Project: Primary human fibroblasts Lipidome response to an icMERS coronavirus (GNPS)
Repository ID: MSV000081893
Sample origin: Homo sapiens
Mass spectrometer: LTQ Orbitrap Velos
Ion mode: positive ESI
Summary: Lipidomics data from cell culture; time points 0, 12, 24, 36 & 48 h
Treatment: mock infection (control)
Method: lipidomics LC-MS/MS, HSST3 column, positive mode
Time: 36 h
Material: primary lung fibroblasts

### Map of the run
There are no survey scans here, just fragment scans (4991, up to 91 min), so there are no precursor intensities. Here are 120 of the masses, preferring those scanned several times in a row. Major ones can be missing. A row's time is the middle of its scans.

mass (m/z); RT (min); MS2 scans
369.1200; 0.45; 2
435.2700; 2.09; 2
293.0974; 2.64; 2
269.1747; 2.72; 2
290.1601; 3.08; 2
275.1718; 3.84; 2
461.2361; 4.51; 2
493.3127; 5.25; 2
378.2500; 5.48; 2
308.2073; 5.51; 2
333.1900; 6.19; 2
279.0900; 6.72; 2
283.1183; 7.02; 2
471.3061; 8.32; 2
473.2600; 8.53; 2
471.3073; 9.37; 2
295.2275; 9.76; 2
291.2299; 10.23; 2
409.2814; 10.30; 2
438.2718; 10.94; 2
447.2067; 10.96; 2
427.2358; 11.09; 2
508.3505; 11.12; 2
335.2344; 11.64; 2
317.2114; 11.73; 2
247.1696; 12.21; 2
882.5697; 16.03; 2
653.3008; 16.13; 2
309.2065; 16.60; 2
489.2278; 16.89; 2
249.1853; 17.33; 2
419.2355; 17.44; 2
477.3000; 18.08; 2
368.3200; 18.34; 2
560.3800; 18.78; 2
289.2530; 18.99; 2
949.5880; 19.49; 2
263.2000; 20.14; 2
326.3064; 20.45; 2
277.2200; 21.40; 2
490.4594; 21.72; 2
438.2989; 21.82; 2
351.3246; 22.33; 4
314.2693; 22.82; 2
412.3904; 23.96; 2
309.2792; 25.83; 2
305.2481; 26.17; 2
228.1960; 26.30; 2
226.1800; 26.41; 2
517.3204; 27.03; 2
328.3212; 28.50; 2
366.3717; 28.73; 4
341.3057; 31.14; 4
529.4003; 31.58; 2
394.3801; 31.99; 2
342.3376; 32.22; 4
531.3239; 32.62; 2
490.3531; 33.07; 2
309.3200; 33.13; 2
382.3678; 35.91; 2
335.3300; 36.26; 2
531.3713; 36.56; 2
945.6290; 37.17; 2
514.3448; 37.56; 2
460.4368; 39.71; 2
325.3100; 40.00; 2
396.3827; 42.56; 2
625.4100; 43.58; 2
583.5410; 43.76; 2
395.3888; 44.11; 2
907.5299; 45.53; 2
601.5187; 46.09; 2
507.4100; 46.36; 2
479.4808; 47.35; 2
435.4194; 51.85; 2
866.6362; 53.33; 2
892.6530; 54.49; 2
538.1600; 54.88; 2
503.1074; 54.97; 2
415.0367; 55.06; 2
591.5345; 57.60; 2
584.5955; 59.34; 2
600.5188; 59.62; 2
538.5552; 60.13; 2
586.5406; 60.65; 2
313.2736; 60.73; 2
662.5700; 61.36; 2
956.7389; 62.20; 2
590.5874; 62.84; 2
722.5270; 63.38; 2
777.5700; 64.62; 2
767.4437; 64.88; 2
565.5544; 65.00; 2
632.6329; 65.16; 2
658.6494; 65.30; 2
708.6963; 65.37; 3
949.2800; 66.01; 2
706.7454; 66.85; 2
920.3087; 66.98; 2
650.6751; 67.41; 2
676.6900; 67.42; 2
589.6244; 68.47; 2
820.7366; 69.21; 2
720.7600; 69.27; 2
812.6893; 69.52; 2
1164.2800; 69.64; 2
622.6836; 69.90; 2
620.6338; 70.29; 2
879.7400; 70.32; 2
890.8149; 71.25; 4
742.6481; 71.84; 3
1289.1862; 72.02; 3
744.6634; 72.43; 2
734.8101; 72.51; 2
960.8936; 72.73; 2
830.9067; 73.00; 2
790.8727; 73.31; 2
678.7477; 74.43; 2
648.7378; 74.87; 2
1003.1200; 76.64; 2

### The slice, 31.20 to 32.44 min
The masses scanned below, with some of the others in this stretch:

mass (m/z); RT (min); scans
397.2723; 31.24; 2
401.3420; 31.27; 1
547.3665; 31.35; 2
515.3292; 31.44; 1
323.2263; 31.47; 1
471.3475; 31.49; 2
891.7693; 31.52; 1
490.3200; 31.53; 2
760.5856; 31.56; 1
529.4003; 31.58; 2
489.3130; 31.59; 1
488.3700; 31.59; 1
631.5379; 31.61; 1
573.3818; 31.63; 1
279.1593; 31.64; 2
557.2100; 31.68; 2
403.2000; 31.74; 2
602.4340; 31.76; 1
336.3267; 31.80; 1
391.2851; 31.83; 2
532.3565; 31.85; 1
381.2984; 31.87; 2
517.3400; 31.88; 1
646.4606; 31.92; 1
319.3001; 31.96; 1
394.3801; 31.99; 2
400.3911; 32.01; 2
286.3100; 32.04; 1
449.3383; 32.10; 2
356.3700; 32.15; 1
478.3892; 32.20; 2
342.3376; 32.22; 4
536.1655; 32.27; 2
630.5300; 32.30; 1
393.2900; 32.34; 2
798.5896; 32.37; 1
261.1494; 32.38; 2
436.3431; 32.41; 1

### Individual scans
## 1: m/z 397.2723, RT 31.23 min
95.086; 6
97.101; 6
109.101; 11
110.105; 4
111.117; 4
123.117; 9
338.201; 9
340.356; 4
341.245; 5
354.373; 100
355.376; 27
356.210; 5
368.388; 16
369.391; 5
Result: By mass alone: 123.117 C9H15+, 109.101 C8H13+, 97.101 C7H13+, 95.086 C7H11+.

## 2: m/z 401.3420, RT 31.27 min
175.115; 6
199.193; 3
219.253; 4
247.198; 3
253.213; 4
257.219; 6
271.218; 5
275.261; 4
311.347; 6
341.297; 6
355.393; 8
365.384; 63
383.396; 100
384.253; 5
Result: The ion is C27H45O2+. This scan alone may not settle the call. Much of the strong signal is not assigned to this ion.

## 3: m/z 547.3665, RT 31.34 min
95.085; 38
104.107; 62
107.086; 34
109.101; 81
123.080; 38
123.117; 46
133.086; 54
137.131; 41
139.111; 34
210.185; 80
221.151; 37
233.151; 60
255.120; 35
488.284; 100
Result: By mass alone: 123.117 C9H15+, 109.101 C8H13+, 107.086 C8H11+, 104.107 C5H14NO+, 95.085 C7H11+. Possible markers: 104.107 (choline).

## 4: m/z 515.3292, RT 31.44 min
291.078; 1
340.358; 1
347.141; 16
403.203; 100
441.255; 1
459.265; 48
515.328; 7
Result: C31H48O4P+; most likely C31H47O4P as [M+H]+. No structure assigned. Estimated probability 0.85.
Assigned peaks: m/z 347.141 C19H24O4P+; m/z 403.203 C23H32O4P+; m/z 459.265 C27H40O4P+ (loss of C4H8); m/z 515.328 C31H48O4P+ (precursor)

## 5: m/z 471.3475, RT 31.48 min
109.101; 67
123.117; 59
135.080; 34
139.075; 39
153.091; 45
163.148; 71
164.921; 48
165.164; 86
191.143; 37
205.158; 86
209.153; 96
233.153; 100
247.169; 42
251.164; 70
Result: C30H47O4+; most likely C30H46O4 as [M+H]+. No structure assigned. Estimated probability 0.81.
Assigned peaks: m/z 109.101 C8H13+; m/z 123.117 C9H15+; m/z 135.080 C9H11O+; m/z 139.075 C8H11O2+; m/z 153.091 C9H13O2+; m/z 163.148 C12H19+; m/z 165.164 C12H21+; m/z 191.143 C13H19O+; m/z 205.158 C14H21O+; m/z 209.153 C13H21O2+; m/z 233.153 C15H21O2+; m/z 247.169 C16H23O2+; m/z 251.164 C15H23O3+

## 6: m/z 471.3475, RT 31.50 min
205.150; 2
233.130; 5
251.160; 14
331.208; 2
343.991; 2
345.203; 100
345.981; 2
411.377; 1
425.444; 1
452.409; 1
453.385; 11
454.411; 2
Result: The ion is C30H47O4+. This scan alone may not settle the call.

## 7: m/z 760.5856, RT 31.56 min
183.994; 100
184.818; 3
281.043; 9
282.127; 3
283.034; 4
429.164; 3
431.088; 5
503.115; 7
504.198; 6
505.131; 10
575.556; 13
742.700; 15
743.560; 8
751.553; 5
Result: Tentative composition C42H83NO8P+. Estimated probability 0.86. Likely class: Glycerophospholipids.
Assigned peaks: m/z 743.560 C42H80O8P+ (loss of NH3)

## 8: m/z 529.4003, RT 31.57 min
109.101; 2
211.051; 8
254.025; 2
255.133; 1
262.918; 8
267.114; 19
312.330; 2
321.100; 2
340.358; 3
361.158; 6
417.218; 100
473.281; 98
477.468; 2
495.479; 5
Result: The ion is C32H53N2O4+. Another ion of the same compound would help confirm this. Much of the strong signal is not assigned to this ion.

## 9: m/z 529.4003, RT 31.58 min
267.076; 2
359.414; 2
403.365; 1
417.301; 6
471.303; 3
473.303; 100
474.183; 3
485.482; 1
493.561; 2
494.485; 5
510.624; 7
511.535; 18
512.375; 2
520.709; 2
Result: The ion is C32H53N2O4+. Another ion of the same compound would help confirm this. Much of the strong signal is not assigned to this ion.

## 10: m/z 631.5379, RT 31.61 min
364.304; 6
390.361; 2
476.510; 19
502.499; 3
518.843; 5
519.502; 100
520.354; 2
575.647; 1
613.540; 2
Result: Reads as inorganic or metal-containing ion. Estimated probability 0.80.

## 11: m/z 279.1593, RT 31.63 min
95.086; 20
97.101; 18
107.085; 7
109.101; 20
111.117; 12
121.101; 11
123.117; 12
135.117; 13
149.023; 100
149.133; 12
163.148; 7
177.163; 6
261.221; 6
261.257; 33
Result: C16H23O4+; most likely C16H22O4 as [M+H]+. No structure assigned. Estimated probability 0.99. Likely class: Benzene and substituted derivatives.
Assigned peaks: m/z 95.086 C7H11+; m/z 97.101 C7H13+; m/z 107.085 C8H11+; m/z 109.101 C8H13+; m/z 111.117 C8H15+; m/z 121.101 C9H13+; m/z 123.117 C9H15+; m/z 135.117 C10H15+; m/z 149.023 C8H5O3+; m/z 149.133 C11H17+; m/z 163.148 C12H19+; m/z 177.163 C13H21+
Chance of each structure for C16H22O4 [M+H]+: 0.15 Dibutyl phthalate, CCCCOC(=O)c1ccccc1C(=O)OCCCC; 0.09 Diisobutyl phthalate, CC(C)COC(=O)c1ccccc1C(=O)OCC(C)C; 0.05 MEHP, CCCCC(CC)COC(=O)c1ccccc1C(=O)O; 0.71 other

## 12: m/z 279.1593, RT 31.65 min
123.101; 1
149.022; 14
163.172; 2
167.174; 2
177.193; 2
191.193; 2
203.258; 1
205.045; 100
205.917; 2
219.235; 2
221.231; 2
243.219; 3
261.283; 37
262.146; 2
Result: The ion is C16H23O4+. This scan alone may not settle the call. Much of the strong signal is not assigned to this ion.

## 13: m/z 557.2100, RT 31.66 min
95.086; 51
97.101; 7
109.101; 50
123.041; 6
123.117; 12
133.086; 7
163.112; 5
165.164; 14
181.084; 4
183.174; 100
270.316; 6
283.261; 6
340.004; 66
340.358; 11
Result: By mass alone: 165.164 C12H21+, 123.117 C9H15+, 109.101 C8H13+, 97.101 C7H13+, 95.086 C7H11+.

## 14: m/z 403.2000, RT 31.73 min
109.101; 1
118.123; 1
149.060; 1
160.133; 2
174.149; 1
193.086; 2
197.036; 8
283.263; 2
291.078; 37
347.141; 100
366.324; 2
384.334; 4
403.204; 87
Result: Tentative composition C23H32O4P+. Estimated probability 0.60.
Assigned peaks: m/z 197.036 C9H10O3P+; m/z 291.078 C15H16O4P+; m/z 347.141 C19H24O4P+ (loss of C4H8); m/z 403.204 C23H32O4P+ (precursor)
Chance of each structure for C23H31O4P [M+H]+: 0.16 Cc1cc2c(c(C(C)(C)C)c1)OP(=O)(O)Oc1c(cc(C)cc1C(C)(C)C)C2; 0.84 other

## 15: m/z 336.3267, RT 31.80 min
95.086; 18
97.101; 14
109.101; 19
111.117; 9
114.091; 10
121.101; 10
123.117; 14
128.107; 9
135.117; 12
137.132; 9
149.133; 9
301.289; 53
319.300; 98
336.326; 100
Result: The ion is C22H42NO+. Estimated probability 0.99.
Assigned peaks: m/z 95.086 C7H11+; m/z 97.101 C7H13+; m/z 109.101 C8H13+; m/z 111.117 C8H15+; m/z 114.091 C6H12NO+; m/z 121.101 C9H13+; m/z 123.117 C9H15+; m/z 128.107 C7H14NO+; m/z 135.117 C10H15+; m/z 137.132 C10H17+; m/z 149.133 C11H17+; m/z 301.289 C22H37+ (loss of H2O + NH3); m/z 319.300 C22H39O+ (loss of NH3); m/z 336.326 C22H42NO+ (precursor)

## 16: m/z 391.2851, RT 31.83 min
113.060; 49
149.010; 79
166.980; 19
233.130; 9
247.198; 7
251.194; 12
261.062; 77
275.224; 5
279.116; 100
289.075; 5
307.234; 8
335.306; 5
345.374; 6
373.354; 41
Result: Tentative composition C24H39O4+. Much of the strong signal is not assigned to this ion.

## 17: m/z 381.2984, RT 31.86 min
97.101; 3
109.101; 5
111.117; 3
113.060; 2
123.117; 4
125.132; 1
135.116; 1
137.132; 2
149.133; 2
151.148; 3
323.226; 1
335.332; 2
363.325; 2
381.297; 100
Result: By mass alone: 151.148 C11H19+, 149.133 C11H17+, 137.132 C10H17+, 135.116 C10H15+, 125.132 C9H17+, 123.117 C9H15+, 111.117 C8H15+, 109.101 C8H13+, 97.101 C7H13+.

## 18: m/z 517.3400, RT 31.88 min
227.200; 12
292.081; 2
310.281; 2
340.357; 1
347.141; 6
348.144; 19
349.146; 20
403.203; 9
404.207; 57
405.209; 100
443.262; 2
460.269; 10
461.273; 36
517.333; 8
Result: Formula candidates: C27H49O9+ 0.11.

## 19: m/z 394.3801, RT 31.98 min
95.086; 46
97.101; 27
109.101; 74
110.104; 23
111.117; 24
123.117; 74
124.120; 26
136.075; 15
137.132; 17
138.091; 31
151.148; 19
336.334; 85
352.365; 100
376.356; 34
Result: By mass alone: 151.148 C11H19+, 137.132 C10H17+, 123.117 C9H15+, 111.117 C8H15+, 109.101 C8H13+, 97.101 C7H13+, 95.086 C7H11+.

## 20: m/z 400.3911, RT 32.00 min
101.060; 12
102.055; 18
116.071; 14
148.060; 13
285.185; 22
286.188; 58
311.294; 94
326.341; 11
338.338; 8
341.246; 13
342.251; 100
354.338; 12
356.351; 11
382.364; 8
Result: By mass alone: 116.071 C5H10NO2+, 102.055 C4H8NO2+.

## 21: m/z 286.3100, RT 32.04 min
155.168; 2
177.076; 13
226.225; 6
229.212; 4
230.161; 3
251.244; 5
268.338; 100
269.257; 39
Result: Tentative composition C18H40NO+.

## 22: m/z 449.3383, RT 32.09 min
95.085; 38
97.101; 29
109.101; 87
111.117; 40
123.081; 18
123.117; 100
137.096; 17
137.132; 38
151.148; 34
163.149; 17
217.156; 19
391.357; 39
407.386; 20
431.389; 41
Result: By mass alone: 163.149 C12H19+, 151.148 C11H19+, 137.132 C10H17+, 123.117 C9H15+, 111.117 C8H15+, 109.101 C8H13+, 97.101 C7H13+, 95.085 C7H11+.

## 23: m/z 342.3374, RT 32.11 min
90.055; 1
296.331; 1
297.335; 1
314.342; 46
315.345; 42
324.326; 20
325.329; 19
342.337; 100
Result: C21H44NO2+; most likely C21H43NO2 as [M+H]+. No structure assigned. Estimated probability 0.81.
Assigned peaks: m/z 314.342 C20H44NO+ (loss of CO); m/z 324.326 C21H42NO+ (loss of H2O); m/z 342.337 C21H44NO2+ (precursor)

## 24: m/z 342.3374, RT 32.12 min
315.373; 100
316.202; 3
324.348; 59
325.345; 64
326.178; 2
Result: Tentative composition C21H44NO2+. Much of the strong signal is not assigned to this ion.

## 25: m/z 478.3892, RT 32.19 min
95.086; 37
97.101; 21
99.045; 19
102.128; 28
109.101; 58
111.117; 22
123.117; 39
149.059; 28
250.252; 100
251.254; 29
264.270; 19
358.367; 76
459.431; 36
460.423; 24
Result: Tentative composition C29H52NO4+. Estimated probability 0.67.
Assigned peaks: m/z 95.086 C7H11+; m/z 97.101 C7H13+; m/z 99.045 C5H7O2+; m/z 102.128 C6H16N+; m/z 109.101 C8H13+; m/z 111.117 C8H15+; m/z 123.117 C9H15+; m/z 149.059 C9H9O2+; m/z 250.252 C17H32N+; m/z 264.270 C18H34N+; m/z 358.367 C22H48NO2+

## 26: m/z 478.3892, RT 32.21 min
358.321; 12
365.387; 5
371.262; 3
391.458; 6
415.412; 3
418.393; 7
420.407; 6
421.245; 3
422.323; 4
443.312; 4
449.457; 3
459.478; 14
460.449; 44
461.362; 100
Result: Tentative composition C29H52NO4+. Estimated probability 0.82.
Assigned peaks: m/z 358.321 C25H42O+•; m/z 422.323 C25H44NO4+ (loss of C4H8); m/z 461.362 C29H49O4+ (loss of NH3)

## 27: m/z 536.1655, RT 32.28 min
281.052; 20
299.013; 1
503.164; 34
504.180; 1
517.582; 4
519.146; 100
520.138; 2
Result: Reads as siloxane background ion. This scan alone may not settle the call. Estimated probability 0.93.

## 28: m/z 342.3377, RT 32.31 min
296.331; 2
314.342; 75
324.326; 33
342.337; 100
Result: C21H44NO2+; most likely C21H43NO2 as [M+H]+. No structure assigned. Estimated probability 0.89.
Assigned peaks: m/z 314.342 C20H44NO+ (loss of CO); m/z 324.326 C21H42NO+ (loss of H2O); m/z 342.337 C21H44NO2+ (precursor)

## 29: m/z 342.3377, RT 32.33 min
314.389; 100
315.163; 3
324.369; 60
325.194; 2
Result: Tentative composition C21H44NO2+. This scan alone may not settle the call. Much of the strong signal is not assigned to this ion.

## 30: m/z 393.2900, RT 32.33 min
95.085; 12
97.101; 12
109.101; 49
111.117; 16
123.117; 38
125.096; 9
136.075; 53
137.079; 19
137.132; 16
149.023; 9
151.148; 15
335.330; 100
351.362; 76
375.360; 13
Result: By mass alone: 151.148 C11H19+, 137.132 C10H17+, 123.117 C9H15+, 111.117 C8H15+, 109.101 C8H13+, 97.101 C7H13+, 95.085 C7H11+.

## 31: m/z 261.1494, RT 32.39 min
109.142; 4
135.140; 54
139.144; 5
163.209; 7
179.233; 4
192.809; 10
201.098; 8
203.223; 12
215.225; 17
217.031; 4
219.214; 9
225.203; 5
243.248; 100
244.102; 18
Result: The ion is C16H21O3+. This scan alone may not settle the call. Much of the strong signal is not assigned to this ion.

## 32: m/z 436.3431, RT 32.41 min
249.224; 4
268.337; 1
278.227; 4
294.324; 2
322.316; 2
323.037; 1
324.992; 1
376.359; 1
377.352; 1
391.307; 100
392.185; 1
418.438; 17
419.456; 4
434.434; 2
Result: Tentative composition C26H46NO4+. Estimated probability 0.76.
Assigned peaks: m/z 391.307 C24H41NO3+•
Chance of each structure for C26H42O4 [M+NH4]+: 0.29 Maxacalcitol, C=C1C(=CC=C2CCCC3(C)C2CCC3C(C)OCCC(C)(C)O)CC(O)CC1O; 0.04 Diisononyl phthalate, CC(C)CCCCCCOC(=O)c1ccccc1C(=O)OCCCCCCC(C)C; 0.67 other

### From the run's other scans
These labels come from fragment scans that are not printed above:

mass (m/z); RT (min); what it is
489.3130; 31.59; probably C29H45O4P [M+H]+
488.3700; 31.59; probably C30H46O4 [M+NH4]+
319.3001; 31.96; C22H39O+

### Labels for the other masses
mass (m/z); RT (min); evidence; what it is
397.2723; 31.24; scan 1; unknown
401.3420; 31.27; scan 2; probably C27H45O2+ (the spectrum may be mixed)
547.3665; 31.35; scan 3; unknown
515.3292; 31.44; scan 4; probably C31H47O4P [M+H]+
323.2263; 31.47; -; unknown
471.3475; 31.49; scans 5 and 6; probably C30H46O4 [M+H]+
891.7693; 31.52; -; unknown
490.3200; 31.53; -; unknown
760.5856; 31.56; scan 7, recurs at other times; tentatively C42H83NO8P+ (perhaps background, or a peak's tail)
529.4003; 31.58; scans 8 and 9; probably C32H53N2O4+ (the spectrum may be mixed)
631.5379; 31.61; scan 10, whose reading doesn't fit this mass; unknown
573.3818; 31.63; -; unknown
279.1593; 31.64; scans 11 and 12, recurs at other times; probably C16H22O4 [M+H]+ (perhaps background, or a peak's tail)
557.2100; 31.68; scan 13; unknown
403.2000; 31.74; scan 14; tentatively C23H32O4P+
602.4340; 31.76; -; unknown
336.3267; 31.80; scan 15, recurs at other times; C22H42NO+ (perhaps background, or a peak's tail)
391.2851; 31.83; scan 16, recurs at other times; tentatively C24H39O4+ (the spectrum may be mixed) (perhaps background, or a peak's tail)
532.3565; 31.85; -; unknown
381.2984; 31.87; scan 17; unknown
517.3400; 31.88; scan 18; unknown
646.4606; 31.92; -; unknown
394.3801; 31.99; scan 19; unknown
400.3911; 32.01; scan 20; unknown
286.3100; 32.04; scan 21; tentatively C18H40NO+
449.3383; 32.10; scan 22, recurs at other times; unknown (perhaps background, or a peak's tail)
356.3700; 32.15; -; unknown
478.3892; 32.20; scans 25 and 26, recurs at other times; tentatively C29H52NO4+ (perhaps background, or a peak's tail)
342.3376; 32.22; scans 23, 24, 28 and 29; probably C21H43NO2 [M+H]+
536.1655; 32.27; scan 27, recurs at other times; probably a siloxane background ion (perhaps background, or a peak's tail)
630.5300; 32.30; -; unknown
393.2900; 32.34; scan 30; unknown
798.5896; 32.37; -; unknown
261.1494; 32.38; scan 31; probably C16H21O3+ (the spectrum may be mixed)
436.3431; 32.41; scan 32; tentatively C26H46NO4+